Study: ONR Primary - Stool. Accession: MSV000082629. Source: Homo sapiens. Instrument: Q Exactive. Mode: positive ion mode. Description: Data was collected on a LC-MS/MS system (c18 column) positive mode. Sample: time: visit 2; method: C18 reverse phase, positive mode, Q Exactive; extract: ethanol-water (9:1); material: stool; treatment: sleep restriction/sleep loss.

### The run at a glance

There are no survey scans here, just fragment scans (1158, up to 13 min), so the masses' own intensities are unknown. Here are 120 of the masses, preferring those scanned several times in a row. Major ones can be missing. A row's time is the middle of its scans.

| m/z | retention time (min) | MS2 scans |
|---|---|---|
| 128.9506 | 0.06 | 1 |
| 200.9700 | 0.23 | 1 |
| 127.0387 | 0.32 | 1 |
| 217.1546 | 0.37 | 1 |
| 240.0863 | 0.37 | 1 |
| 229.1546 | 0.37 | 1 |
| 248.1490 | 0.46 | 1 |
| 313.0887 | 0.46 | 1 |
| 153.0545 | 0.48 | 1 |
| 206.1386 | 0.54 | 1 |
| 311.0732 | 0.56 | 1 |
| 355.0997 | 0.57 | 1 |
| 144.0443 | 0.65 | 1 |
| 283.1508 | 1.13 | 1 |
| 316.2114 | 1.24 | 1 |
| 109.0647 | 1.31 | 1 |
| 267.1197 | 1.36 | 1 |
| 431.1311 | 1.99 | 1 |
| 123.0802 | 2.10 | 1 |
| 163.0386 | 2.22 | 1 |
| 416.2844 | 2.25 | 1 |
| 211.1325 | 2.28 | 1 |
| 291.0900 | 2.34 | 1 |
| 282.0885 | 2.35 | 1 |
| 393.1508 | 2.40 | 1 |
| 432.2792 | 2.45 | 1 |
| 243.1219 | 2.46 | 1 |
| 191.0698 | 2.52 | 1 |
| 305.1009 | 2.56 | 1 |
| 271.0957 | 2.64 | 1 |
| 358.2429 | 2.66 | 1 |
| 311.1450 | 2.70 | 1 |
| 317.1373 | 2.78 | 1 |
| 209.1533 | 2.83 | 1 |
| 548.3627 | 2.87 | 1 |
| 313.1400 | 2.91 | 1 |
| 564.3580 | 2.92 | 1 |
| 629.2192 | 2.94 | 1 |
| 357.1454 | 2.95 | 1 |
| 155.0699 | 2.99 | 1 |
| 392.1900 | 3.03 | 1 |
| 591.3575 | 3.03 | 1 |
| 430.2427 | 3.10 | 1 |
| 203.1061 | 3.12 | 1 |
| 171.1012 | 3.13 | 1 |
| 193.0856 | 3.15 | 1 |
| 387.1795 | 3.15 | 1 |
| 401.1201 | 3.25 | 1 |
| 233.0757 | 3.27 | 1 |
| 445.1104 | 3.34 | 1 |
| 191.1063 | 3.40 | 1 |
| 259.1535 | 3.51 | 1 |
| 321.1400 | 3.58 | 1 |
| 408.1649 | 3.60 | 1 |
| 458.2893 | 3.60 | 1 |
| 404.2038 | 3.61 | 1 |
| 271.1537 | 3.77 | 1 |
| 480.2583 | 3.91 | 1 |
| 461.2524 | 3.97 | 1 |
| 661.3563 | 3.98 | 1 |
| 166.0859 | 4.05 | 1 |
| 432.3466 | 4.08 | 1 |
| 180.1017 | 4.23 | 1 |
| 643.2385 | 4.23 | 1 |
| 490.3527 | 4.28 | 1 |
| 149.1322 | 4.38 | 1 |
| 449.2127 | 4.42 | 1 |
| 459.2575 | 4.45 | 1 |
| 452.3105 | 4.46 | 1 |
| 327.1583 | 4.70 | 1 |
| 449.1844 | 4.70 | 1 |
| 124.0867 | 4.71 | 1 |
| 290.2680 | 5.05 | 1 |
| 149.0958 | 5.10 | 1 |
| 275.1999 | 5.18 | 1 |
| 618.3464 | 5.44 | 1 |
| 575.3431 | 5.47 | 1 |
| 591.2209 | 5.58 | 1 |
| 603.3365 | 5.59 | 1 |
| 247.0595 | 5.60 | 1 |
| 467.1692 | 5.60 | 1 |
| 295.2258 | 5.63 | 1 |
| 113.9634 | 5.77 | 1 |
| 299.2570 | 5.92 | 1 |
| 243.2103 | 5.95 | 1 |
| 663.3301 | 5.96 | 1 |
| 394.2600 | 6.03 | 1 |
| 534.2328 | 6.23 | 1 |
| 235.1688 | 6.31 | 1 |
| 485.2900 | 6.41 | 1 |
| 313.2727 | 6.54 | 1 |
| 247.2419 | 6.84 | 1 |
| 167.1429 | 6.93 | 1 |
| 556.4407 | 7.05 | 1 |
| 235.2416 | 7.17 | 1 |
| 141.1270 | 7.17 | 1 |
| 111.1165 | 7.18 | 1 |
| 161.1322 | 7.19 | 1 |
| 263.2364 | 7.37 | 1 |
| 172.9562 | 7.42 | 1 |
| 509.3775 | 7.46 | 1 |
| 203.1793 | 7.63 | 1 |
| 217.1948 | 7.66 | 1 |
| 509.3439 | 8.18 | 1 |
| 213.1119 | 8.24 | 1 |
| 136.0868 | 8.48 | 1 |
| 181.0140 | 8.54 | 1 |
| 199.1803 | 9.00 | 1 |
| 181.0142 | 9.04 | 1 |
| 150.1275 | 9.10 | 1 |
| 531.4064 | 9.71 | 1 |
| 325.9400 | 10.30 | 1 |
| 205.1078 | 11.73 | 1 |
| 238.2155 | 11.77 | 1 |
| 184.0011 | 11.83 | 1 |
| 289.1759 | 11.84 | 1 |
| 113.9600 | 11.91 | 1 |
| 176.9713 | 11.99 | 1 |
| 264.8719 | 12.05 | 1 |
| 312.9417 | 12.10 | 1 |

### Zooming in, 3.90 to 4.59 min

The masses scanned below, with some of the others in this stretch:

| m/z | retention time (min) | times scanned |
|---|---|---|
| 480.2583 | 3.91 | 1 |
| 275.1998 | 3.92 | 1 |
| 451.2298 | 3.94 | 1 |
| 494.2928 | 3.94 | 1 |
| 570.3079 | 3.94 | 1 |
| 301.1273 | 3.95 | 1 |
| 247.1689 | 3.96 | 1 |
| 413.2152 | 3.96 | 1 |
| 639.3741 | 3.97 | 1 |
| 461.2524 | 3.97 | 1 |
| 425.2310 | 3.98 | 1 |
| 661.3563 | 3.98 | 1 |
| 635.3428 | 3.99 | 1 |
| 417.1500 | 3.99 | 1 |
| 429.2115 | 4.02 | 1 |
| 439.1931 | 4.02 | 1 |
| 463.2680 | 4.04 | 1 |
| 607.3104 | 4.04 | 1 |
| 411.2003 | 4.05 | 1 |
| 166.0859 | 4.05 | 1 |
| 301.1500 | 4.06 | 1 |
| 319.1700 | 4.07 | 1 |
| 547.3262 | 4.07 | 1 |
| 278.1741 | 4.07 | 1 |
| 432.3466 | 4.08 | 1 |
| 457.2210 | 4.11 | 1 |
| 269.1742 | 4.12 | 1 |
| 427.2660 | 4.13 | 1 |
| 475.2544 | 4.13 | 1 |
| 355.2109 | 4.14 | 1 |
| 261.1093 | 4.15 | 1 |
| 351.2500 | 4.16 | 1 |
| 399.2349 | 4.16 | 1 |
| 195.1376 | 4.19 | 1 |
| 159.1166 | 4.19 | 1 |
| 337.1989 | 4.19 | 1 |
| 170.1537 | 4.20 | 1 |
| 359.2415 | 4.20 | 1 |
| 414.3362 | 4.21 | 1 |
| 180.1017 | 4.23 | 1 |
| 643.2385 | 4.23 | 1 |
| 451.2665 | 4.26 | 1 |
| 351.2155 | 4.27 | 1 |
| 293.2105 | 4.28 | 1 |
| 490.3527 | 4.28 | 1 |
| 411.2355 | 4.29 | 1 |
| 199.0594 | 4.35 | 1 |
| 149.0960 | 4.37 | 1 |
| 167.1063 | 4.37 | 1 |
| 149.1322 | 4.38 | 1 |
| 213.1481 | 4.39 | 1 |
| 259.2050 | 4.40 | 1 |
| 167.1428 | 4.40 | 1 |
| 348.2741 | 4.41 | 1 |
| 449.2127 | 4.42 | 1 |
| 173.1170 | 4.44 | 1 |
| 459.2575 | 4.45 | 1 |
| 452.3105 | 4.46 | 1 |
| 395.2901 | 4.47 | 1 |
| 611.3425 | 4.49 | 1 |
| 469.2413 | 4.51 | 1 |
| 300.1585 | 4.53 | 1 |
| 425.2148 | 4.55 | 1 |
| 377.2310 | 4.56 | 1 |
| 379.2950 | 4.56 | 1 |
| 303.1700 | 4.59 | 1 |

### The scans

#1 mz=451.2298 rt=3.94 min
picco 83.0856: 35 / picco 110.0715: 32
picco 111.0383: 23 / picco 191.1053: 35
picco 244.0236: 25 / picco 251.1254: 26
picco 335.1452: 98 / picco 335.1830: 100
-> Fragments with one fitting formula: 110.0715 C5H8N3+, 83.0856 C6H11+. Possible markers: 110.0715 (histidine immonium). Formula: undetermined. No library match.

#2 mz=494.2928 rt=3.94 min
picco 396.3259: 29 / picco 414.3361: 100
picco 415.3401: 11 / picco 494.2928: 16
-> Likely formula C27H43NO5S ([M+H]+, ion C27H44NO5S+).
Annotated peaks: 396.3259 C27H42NO+ loss of H2O4S | 414.3361 C27H44NO2+ loss of SO3 | 494.2928 C27H44NO5S+ (precursor)

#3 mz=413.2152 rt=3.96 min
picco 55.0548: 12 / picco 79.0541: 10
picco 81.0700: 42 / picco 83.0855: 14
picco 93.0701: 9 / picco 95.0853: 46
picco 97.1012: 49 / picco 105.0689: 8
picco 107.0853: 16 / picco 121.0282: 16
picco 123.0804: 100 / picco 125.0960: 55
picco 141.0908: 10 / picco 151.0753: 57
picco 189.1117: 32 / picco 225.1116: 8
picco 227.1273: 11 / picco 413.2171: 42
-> Tentative composition C21H33O8+. Another ion of the same compound would help confirm this.
Annotated peaks: 55.0548 C4H7+ | 79.0541 C6H7+ | 81.0700 C6H9+ | 83.0855 C6H11+ | 93.0701 C7H9+ | 95.0853 C7H11+ | 97.1012 C7H13+ | 105.0689 C8H9+ | 107.0853 C8H11+ | 121.0282 C7H5O2+ | 123.0804 C8H11O+ | 125.0960 C8H13O+ | 141.0908 C8H13O2+ | 151.0753 C9H11O2+ | 189.1117 C9H17O4+ | 225.1116 C12H17O4+ loss of C9H16O4 | 227.1273 C12H19O4+ loss of C9H14O4 | 413.2171 C21H33O8+ (precursor)

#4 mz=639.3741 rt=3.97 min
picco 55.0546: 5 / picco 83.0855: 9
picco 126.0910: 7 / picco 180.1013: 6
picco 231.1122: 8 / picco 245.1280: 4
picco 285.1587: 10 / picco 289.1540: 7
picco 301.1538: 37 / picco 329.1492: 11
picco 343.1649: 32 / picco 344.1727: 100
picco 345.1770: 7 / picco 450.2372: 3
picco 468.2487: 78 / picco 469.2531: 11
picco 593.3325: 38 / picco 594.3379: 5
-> Tentative composition C35H51N4O7+. Class: Tetrapyrroles and derivatives.
Annotated peaks: 55.0546 C4H7+ | 83.0855 C6H11+ | 126.0910 C7H12NO+ | 180.1013 C10H14NO2+ | 231.1122 C13H15N2O2+ | 245.1280 C14H17N2O2+ | 285.1587 C17H21N2O2+ | 289.1540 C16H21N2O3+ | 301.1538 C17H21N2O3+ | 329.1492 C18H21N2O4+ | 343.1649 C19H23N2O4+ | 344.1727 C19H24N2O4+• | 468.2487 C26H34N3O5+ loss of C9H17NO2 | 593.3325 C33H45N4O6+ loss of C2H6O

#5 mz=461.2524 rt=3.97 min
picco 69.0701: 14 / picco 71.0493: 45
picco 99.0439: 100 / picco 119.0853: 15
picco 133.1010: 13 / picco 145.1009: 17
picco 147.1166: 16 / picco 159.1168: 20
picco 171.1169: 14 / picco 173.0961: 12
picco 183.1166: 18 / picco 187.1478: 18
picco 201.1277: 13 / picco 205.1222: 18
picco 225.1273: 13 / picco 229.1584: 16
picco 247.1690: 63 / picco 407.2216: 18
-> Likely formula C26H36O7 ([M+H]+, ion C26H37O7+).
Annotated peaks: 69.0701 C5H9+ | 71.0493 C4H7O+ | 99.0439 C5H7O2+ | 119.0853 C9H11+ | 133.1010 C10H13+ | 145.1009 C11H13+ | 147.1166 C11H15+ | 159.1168 C12H15+ | 171.1169 C13H15+ | 173.0961 C12H13O+ | 183.1166 C14H15+ | 187.1478 C14H19+ | 201.1277 C14H17O+ | 205.1222 C13H17O2+ | 225.1273 C16H17O+ | 229.1584 C16H21O+ | 247.1690 C16H23O2+ | 407.2216 C26H31O4+ loss of 3 H2O

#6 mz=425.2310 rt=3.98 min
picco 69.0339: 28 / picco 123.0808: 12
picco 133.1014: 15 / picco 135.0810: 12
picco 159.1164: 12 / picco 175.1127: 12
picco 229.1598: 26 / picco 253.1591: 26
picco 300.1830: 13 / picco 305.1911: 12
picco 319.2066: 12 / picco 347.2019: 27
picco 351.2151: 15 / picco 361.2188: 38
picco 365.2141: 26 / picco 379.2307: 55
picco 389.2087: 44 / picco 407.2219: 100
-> Elutes with scan 5, and together they fit one molecule, C26H36O7, as [M+H]+ there and [M+H-2H2O]+ here. So this ion is probably C26H33O5+.

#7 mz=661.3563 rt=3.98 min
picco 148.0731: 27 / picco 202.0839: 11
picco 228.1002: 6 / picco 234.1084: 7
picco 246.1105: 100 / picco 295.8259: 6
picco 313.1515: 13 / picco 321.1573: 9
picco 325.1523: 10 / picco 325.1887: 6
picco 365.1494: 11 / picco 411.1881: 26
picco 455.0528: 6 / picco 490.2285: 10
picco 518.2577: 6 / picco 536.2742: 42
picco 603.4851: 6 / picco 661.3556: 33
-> Likely formula C35H50N4O7 ([M+Na]+, ion C35H50N4NaO7+). Class: Tetrapyrroles and derivatives.
Annotated peaks: 148.0731 C7H11NNaO+ | 202.0839 C10H13NNaO2+ | 234.1084 C8H16N3O5+ | 246.1105 C12H17NNaO3+ | 313.1515 C16H22N2NaO3+ | 321.1573 C18H22N2NaO2+ | 325.1523 C17H22N2NaO3+ | 325.1887 C18H26N2NaO2+ | 365.1494 C21H21N2O4+ | 661.3556 C35H50N4NaO7+ (precursor)

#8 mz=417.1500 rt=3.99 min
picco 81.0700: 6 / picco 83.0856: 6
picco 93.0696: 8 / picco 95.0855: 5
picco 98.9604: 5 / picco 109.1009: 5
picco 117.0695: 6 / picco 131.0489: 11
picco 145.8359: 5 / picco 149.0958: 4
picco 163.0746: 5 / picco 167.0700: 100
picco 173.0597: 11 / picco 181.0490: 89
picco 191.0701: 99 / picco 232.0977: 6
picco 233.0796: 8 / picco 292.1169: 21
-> Formula candidates: C17H25N2O10+ 0.57. The first would be C17H24N2O10 as [M+H]+. Assuming C17H25N2O10+: fragments: 292.1169 C15H18NO5+, 191.0701 C11H11O3+, 181.0490 C9H9O4+, 173.0597 C11H9O2+, 167.0700 C9H11O3+, 163.0746 C10H11O2+, 149.0958 C10H13O+, 131.0489 C9H7O+, 117.0695 C9H9+, 109.1009 C8H13+, 95.0855 C7H11+, 93.0696 C7H9+, 83.0856 C6H11+, 81.0700 C6H9+. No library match.

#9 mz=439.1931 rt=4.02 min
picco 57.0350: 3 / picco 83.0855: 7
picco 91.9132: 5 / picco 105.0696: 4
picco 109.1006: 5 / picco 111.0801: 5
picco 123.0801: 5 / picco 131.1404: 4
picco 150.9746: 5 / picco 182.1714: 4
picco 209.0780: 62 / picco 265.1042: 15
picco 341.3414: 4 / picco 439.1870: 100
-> Formula candidates: C20H32NaO9+ 0.61. The first would be C20H32O9 as [M+Na]+. Assuming C20H32NaO9+: peaks explained: 265.1042 C12H18NaO5+, 209.0780 C9H14NaO4+, 123.0801 C8H11O+, 111.0801 C7H11O+, 109.1006 C8H13+, 105.0696 C8H9+, 83.0855 C6H11+. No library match.

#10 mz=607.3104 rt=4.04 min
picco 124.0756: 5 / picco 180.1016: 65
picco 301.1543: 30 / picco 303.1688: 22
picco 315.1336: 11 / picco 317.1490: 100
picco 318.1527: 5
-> Tentative composition C33H43N4O7+. Class: Tetrapyrroles and derivatives.
Annotated peaks: 124.0756 C7H10NO+ | 180.1016 C10H14NO2+ | 301.1543 C17H21N2O3+ | 315.1336 C17H19N2O4+ | 317.1490 C17H21N2O4+

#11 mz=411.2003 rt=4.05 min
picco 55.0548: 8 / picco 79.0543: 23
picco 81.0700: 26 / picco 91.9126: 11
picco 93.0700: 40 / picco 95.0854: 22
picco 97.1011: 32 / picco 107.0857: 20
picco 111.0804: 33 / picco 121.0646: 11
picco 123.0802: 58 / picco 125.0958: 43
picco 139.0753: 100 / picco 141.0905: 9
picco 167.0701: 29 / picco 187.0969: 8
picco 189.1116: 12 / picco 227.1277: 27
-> Tentative composition C21H31O8+.
Annotated peaks: 55.0548 C4H7+ | 79.0543 C6H7+ | 81.0700 C6H9+ | 93.0700 C7H9+ | 95.0854 C7H11+ | 97.1011 C7H13+ | 107.0857 C8H11+ | 111.0804 C7H11O+ | 121.0646 C8H9O+ | 123.0802 C8H11O+ | 125.0958 C8H13O+ | 139.0753 C8H11O2+ | 141.0905 C8H13O2+ | 167.0701 C9H11O3+ | 187.0969 C9H15O4+ | 189.1116 C9H17O4+ | 227.1277 C12H19O4+ loss of C9H12O4

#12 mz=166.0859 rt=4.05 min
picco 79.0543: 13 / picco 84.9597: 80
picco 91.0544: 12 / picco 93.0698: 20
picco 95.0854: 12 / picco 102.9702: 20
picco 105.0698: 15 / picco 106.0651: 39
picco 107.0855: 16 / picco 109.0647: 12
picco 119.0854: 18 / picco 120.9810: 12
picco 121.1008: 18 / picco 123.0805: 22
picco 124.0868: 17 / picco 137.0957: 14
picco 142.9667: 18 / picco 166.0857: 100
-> Likely formula C9H11NO2 ([M+H]+, ion C9H12NO2+).

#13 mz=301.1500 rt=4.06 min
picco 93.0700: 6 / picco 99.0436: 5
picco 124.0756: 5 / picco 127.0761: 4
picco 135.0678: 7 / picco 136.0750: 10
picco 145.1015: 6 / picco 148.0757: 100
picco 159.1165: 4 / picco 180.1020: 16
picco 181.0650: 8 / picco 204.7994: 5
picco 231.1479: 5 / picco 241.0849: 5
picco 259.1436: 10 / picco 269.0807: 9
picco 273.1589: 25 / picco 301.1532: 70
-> Fragments with one fitting formula: 93.0700 C7H9+. Formula candidates: C12H21N4O5+ 0.11. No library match.

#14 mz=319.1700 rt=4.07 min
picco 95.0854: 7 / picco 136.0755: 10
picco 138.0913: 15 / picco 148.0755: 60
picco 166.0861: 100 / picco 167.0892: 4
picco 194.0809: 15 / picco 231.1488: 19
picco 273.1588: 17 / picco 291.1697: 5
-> Fragments with one fitting formula: 138.0913 C8H12NO+, 95.0854 C7H11+. Formula: undetermined. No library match.

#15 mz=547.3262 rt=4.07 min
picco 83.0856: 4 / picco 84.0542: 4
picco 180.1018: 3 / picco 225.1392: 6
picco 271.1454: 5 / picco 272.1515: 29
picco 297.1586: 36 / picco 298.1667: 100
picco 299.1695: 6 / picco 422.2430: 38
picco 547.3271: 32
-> Likely formula C32H42N4O4 ([M+H]+, ion C32H43N4O4+). A better scan would help confirm this.
Annotated peaks: 83.0856 C6H11+ | 225.1392 C15H17N2+ | 272.1515 C16H20N2O2+• | 297.1586 C18H21N2O2+ | 298.1667 C18H22N2O2+• | 422.2430 C25H32N3O3+ loss of C7H11NO | 547.3271 C32H43N4O4+ (precursor)

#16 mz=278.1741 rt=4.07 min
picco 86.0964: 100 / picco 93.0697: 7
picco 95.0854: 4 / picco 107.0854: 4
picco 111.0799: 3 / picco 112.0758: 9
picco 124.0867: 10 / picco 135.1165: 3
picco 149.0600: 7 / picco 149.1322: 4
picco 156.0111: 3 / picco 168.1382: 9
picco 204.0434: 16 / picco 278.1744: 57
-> Likely O=C(CCCCc1ccc(O)c(O)c1)N1CCCCC1 (C16H23NO3, [M+H]+). Class: Piperidines.
Ranked candidates for C16H23NO3 [M+H]+: O=C(CCCCc1ccc(O)c(O)c1)N1CCCCC1 0.74 | none of these 0.26
Annotated peaks: 86.0964 C5H12N+ (*N1CCCCC1) | 93.0697 C7H9+ loss of C9H15NO3 | 107.0854 C8H11+ loss of C8H13NO3 | 112.0758 C6H10NO+ (*C(=O)N1CCCCC1) | 149.0600 C9H9O2+ loss of C7H15NO | 168.1382 C10H18NO+ (*CCCCC(=O)N1CCCCC1) | 278.1744 C16H24NO3+ (precursor)

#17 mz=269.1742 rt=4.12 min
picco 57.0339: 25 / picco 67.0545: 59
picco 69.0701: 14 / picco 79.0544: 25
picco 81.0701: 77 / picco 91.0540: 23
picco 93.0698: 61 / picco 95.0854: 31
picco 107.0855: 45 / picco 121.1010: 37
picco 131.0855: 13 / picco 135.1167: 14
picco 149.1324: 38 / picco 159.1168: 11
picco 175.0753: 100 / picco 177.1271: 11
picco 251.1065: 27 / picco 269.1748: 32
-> Composition C15H25O4+; not identified further.
Annotated peaks: 57.0339 C3H5O+ | 67.0545 C5H7+ | 69.0701 C5H9+ | 79.0544 C6H7+ loss of C9H18O4 | 81.0701 C6H9+ loss of C9H16O4 | 91.0540 C7H7+ loss of C8H18O4 | 93.0698 C7H9+ loss of C8H16O4 | 95.0854 C7H11+ loss of C8H14O4 | 107.0855 C8H11+ loss of C7H14O4 | 121.1010 C9H13+ loss of C6H12O4 | 131.0855 C10H11+ | 135.1167 C10H15+ loss of C5H10O4 | 149.1324 C11H17+ loss of C4H8O4 | 159.1168 C12H15+ | 177.1271 C12H17O+ loss of C3H8O3 | 269.1748 C15H25O4+ (precursor)

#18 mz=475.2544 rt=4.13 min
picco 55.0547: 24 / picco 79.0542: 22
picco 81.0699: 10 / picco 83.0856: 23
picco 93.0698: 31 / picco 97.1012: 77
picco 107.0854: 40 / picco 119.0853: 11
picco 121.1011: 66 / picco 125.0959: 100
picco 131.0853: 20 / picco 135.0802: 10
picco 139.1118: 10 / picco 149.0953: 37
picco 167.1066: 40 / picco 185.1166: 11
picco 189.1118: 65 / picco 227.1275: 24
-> Fragments with one fitting formula: 167.1066 C10H15O2+, 139.1118 C9H15O+, 135.0802 C9H11O+, 131.0853 C10H11+, 125.0959 C8H13O+, 121.1011 C9H13+, 119.0853 C9H11+, 107.0854 C8H11+, 97.1012 C7H13+, 93.0698 C7H9+, 83.0856 C6H11+, 81.0699 C6H9+, 79.0542 C6H7+, 55.0547 C4H7+. Formula candidates: C24H35N4O6+ 0.38; C23H39O10+ 0.22. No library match.

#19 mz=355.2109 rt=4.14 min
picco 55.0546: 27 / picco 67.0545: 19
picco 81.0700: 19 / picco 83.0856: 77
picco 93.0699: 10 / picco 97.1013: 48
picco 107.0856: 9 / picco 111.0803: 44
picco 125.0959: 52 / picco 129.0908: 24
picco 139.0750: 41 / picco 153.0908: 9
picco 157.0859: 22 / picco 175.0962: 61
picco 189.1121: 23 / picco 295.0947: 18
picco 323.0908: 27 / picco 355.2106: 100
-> Tentative composition C19H31O6+.
Annotated peaks: 55.0546 C4H7+ | 67.0545 C5H7+ | 81.0700 C6H9+ | 83.0856 C6H11+ | 93.0699 C7H9+ | 97.1013 C7H13+ | 107.0856 C8H11+ | 111.0803 C7H11O+ | 125.0959 C8H13O+ | 129.0908 C7H13O2+ | 139.0750 C8H11O2+ | 153.0908 C9H13O2+ | 157.0859 C8H13O3+ loss of C11H18O3 | 175.0962 C8H15O4+ loss of C11H16O2 | 189.1121 C9H17O4+ loss of C10H14O2 | 355.2106 C19H31O6+ (precursor)

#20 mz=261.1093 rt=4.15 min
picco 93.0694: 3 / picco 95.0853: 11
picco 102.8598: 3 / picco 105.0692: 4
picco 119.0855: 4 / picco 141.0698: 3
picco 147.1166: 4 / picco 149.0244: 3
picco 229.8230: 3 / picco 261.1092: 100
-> Tentative composition C13H18NaO4+.
Ranked candidates for C13H18O4 [M+Na]+: diethyl bicyclo[2.2.1]hept-5-ene-2,3-dicarboxylate, CCOC(=O)C1C2C=CC(C2)C1C(=O)OCC 0.22 | none of these 0.78
Annotated peaks: 93.0694 C7H9+ loss of C6H9NaO4 | 95.0853 C7H11+ loss of C6H7NaO4 | 105.0692 C8H9+ loss of C5H9NaO4 | 119.0855 C9H11+ loss of C4H7NaO4 | 141.0698 C11H9+ | 147.1166 C11H15+ loss of C2H3NaO4 | 261.1092 C13H18NaO4+ (precursor)

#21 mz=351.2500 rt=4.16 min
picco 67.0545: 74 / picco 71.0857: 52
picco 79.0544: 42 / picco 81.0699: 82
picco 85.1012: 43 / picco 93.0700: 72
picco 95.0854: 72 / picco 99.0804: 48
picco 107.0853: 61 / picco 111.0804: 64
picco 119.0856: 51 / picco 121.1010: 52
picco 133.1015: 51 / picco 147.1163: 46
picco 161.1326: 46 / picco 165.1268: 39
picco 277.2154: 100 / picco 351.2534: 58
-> Tentative composition C21H35O4+.
Annotated peaks: 67.0545 C5H7+ | 71.0857 C5H11+ | 79.0544 C6H7+ | 81.0699 C6H9+ | 85.1012 C6H13+ | 93.0700 C7H9+ | 95.0854 C7H11+ | 99.0804 C6H11O+ | 107.0853 C8H11+ | 111.0804 C7H11O+ | 119.0856 C9H11+ | 121.1010 C9H13+ | 133.1015 C10H13+ | 147.1163 C11H15+ | 161.1326 C12H17+ loss of C9H18O4 | 165.1268 C11H17O+ loss of C10H18O3 | 277.2154 C18H29O2+ loss of C3H6O2 | 351.2534 C21H35O4+ (precursor)

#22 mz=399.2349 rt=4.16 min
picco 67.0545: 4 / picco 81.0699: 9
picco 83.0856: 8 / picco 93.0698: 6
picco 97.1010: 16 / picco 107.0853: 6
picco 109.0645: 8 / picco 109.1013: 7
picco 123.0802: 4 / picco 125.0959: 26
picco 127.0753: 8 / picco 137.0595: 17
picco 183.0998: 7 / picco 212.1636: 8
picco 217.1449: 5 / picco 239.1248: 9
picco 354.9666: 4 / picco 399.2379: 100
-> Fragments with one fitting formula: 127.0753 C7H11O2+, 125.0959 C8H13O+, 123.0802 C8H11O+, 109.1013 C8H13+, 109.0645 C7H9O+, 107.0853 C8H11+, 97.1010 C7H13+, 93.0698 C7H9+, 83.0856 C6H11+, 81.0699 C6H9+, 67.0545 C5H7+. Formula candidates: C19H36NaO7+ 0.17. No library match.

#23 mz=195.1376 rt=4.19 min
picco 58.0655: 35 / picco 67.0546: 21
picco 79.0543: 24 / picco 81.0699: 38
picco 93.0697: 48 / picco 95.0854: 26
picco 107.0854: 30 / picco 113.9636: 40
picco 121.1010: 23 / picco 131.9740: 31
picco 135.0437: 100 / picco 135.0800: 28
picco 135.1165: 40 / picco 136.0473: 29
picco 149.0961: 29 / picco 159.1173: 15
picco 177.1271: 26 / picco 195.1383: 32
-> Composition C12H19O2+; not identified further.
Annotated peaks: 67.0546 C5H7+ loss of C7H12O2 | 79.0543 C6H7+ loss of C6H12O2 | 81.0699 C6H9+ loss of C6H10O2 | 93.0697 C7H9+ loss of C5H10O2 | 95.0854 C7H11+ loss of C5H8O2 | 107.0854 C8H11+ loss of C4H8O2 | 121.1010 C9H13+ loss of C3H6O2 | 135.0800 C9H11O+ loss of C3H8O | 135.1165 C10H15+ loss of C2H4O2 | 149.0961 C10H13O+ loss of C2H6O | 159.1173 C12H15+ loss of 2 H2O | 177.1271 C12H17O+ loss of H2O | 195.1383 C12H19O2+ (precursor)

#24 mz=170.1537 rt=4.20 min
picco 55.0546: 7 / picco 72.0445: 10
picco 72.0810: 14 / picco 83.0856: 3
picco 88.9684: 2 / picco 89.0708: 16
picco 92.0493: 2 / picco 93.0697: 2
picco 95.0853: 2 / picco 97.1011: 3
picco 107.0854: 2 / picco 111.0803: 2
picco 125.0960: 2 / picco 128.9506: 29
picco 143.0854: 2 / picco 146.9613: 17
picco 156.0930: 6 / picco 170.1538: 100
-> Tentative composition C10H20NO+.

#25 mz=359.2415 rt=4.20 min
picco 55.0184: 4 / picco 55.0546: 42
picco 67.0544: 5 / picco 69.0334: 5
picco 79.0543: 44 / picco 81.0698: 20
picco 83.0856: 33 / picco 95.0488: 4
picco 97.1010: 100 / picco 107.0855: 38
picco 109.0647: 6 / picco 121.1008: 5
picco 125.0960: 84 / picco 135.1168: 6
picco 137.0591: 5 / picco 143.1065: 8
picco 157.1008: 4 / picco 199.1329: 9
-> Formula candidates: C19H35O6+ 0.70. The first would be C19H34O6 as [M+H]+. Assuming C19H35O6+: fragment formulas: 199.1329 C11H19O3+, 157.1008 C12H13+, 143.1065 C8H15O2+, 137.0591 C8H9O2+, 135.1168 C10H15+, 125.0960 C8H13O+, 121.1008 C9H13+, 109.0647 C7H9O+, 107.0855 C8H11+, 97.1010 C7H13+, 95.0488 C6H7O+, 83.0856 C6H11+, 81.0698 C6H9+, 79.0543 C6H7+, 69.0334 C4H5O+, 67.0544 C5H7+, 55.0546 C4H7+, 55.0184 C3H3O+. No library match.

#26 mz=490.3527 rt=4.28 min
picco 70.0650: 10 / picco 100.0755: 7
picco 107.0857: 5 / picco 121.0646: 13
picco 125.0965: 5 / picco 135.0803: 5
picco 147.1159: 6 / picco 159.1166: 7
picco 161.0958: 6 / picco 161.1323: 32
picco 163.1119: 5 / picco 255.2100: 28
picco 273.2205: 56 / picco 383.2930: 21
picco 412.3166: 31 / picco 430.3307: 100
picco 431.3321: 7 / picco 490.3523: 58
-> Likely formula C29H47NO5 ([M+H]+, ion C29H48NO5+). Class: Steroids and steroid derivatives.
Ranked candidates for C29H47NO5 [M+H]+: CC(=O)OC1CC(CO)CNC12OC1CC3C4CCC5CC(O)CCC5(C)C4CCC3(C)C1C2C (in silico) 0.15 | CC(=O)OC1CCC2(C)C(CCC3C2CCC2(C)C3CC3OC4(NCC(CO)CC4O)C(C)C32)C1 (in silico) 0.03 | none of these 0.82
Annotated peaks: 70.0650 C4H8N+ | 100.0755 C5H10NO+ | 107.0857 C8H11+ | 121.0646 C8H9O+ | 125.0965 C8H13O+ | 135.0803 C9H11O+ | 147.1159 C11H15+ | 159.1166 C12H15+ | 161.0958 C11H13O+ | 161.1323 C12H17+ | 163.1119 C11H15O+ | 255.2100 C19H27+ | 273.2205 C19H29O+ | 383.2930 C26H39O2+ loss of C3H9NO3 | 430.3307 C27H44NO3+ loss of C2H4O2 | 490.3523 C29H48NO5+ (precursor)

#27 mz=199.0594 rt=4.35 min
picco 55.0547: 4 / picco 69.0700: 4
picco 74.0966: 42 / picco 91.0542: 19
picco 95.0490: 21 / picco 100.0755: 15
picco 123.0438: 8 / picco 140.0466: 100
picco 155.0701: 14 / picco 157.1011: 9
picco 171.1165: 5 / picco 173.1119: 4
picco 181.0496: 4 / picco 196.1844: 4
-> Likely Syringic acid, COc1cc(C(=O)O)cc(OC)c1O or a close isomer (C9H10O5, [M+H]+).
Ranked candidates for C9H10O5 [M+H]+: Syringic acid, COc1cc(C(=O)O)cc(OC)c1O 0.38 | 3-Hydroxy-4,5-dimethoxybenzoic acid, COc1cc(C(=O)O)cc(O)c1OC 0.05 | none of these 0.57
Annotated peaks: 55.0547 C4H7+ loss of C5H4O5 | 91.0542 C7H7+ loss of C2H4O5 | 95.0490 C6H7O+ loss of C3H4O4 | 123.0438 C7H7O2+ loss of C2H4O3 | 140.0466 C7H8O3+• | 155.0701 C8H11O3+ loss of CO2 | 181.0496 C9H9O4+ loss of H2O

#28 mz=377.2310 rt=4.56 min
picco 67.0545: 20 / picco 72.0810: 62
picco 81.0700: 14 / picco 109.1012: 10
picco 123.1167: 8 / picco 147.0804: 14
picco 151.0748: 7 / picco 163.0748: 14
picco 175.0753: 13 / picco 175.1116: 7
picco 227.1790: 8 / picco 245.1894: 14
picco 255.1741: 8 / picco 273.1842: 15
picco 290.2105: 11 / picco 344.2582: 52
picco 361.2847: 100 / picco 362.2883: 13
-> Tentative composition C22H33O5+. A better scan would help confirm this. Much of the strong signal is not assigned to this ion.

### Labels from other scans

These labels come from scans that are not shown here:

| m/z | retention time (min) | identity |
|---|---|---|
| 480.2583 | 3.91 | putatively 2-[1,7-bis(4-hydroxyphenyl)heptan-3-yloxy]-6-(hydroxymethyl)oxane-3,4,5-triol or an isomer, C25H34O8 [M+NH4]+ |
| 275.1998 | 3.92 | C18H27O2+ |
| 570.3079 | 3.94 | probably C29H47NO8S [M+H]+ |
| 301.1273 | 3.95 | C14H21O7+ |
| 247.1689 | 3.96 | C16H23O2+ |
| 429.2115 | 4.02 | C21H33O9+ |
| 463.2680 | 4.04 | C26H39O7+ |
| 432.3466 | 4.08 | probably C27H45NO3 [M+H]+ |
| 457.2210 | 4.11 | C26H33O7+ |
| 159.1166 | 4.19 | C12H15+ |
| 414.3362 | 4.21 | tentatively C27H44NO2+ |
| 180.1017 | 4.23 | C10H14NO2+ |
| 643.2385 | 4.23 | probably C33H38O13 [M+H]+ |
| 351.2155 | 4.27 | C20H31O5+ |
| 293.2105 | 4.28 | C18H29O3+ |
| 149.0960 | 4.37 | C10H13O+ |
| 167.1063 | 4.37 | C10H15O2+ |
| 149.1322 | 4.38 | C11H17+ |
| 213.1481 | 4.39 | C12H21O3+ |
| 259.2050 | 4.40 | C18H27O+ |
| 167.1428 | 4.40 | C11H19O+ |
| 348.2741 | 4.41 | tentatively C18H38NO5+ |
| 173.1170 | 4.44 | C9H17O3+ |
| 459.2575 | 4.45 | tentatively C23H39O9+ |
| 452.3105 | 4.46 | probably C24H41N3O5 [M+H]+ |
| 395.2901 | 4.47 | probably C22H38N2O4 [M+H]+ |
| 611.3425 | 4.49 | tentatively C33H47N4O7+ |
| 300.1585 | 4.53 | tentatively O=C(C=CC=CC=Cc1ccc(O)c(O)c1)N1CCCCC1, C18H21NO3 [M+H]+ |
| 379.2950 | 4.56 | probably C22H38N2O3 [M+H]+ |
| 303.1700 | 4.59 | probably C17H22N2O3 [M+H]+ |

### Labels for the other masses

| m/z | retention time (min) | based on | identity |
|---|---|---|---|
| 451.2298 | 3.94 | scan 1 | unknown |
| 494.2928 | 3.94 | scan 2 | probably C27H43NO5S [M+H]+ |
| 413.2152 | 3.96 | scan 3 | tentatively C21H33O8+ |
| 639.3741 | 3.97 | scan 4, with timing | probably [M+H]+ of the molecule that gives 661.3563 (C35H50N4O7) |
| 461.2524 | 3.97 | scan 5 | probably C26H36O7 [M+H]+ |
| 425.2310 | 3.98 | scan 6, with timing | probably [M+H-2H2O]+ of the molecule that gives 461.2524 (C26H36O7) |
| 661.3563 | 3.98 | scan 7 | probably C35H50N4O7 [M+Na]+ |
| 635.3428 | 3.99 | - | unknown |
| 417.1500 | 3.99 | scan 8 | unknown |
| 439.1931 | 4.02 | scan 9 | unknown |
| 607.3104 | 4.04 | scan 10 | tentatively C33H43N4O7+ |
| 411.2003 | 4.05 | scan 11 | tentatively C21H31O8+ |
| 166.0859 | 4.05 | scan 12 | probably C9H11NO2 [M+H]+ |
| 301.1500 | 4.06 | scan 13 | unknown |
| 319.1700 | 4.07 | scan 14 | unknown |
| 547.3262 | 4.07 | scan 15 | probably C32H42N4O4 [M+H]+ |
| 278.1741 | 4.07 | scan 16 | likely O=C(CCCCc1ccc(O)c(O)c1)N1CCCCC1, C16H23NO3 [M+H]+ |
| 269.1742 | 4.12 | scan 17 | C15H25O4+ |
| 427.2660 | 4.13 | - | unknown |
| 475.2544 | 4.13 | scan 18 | unknown |
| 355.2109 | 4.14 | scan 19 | tentatively C19H31O6+ |
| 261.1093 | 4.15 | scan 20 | tentatively C13H18NaO4+ |
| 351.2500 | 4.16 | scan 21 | tentatively C21H35O4+ |
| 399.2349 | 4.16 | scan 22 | unknown |
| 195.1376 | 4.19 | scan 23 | C12H19O2+ |
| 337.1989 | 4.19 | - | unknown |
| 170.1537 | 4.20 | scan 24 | tentatively C10H20NO+ |
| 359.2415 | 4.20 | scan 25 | unknown |
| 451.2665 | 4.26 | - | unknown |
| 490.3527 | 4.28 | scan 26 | probably C29H47NO5 [M+H]+ |
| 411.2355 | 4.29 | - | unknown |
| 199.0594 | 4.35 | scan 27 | likely Syringic acid or an isomer, C9H10O5 [M+H]+ |
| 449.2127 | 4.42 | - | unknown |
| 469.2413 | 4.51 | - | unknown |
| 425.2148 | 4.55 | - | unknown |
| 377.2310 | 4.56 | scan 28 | tentatively C22H33O5+ (the spectrum may be mixed) |

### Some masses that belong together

- At 3.97 min, 2 masses probably come from one molecule, C26H36O7: 461.2524 [M+H]+ and 425.2310 [M+H-2H2O]+.
- At 3.98 min, 2 masses probably come from one molecule, C35H50N4O7: 661.3563 [M+Na]+ and 639.3741 [M+H]+.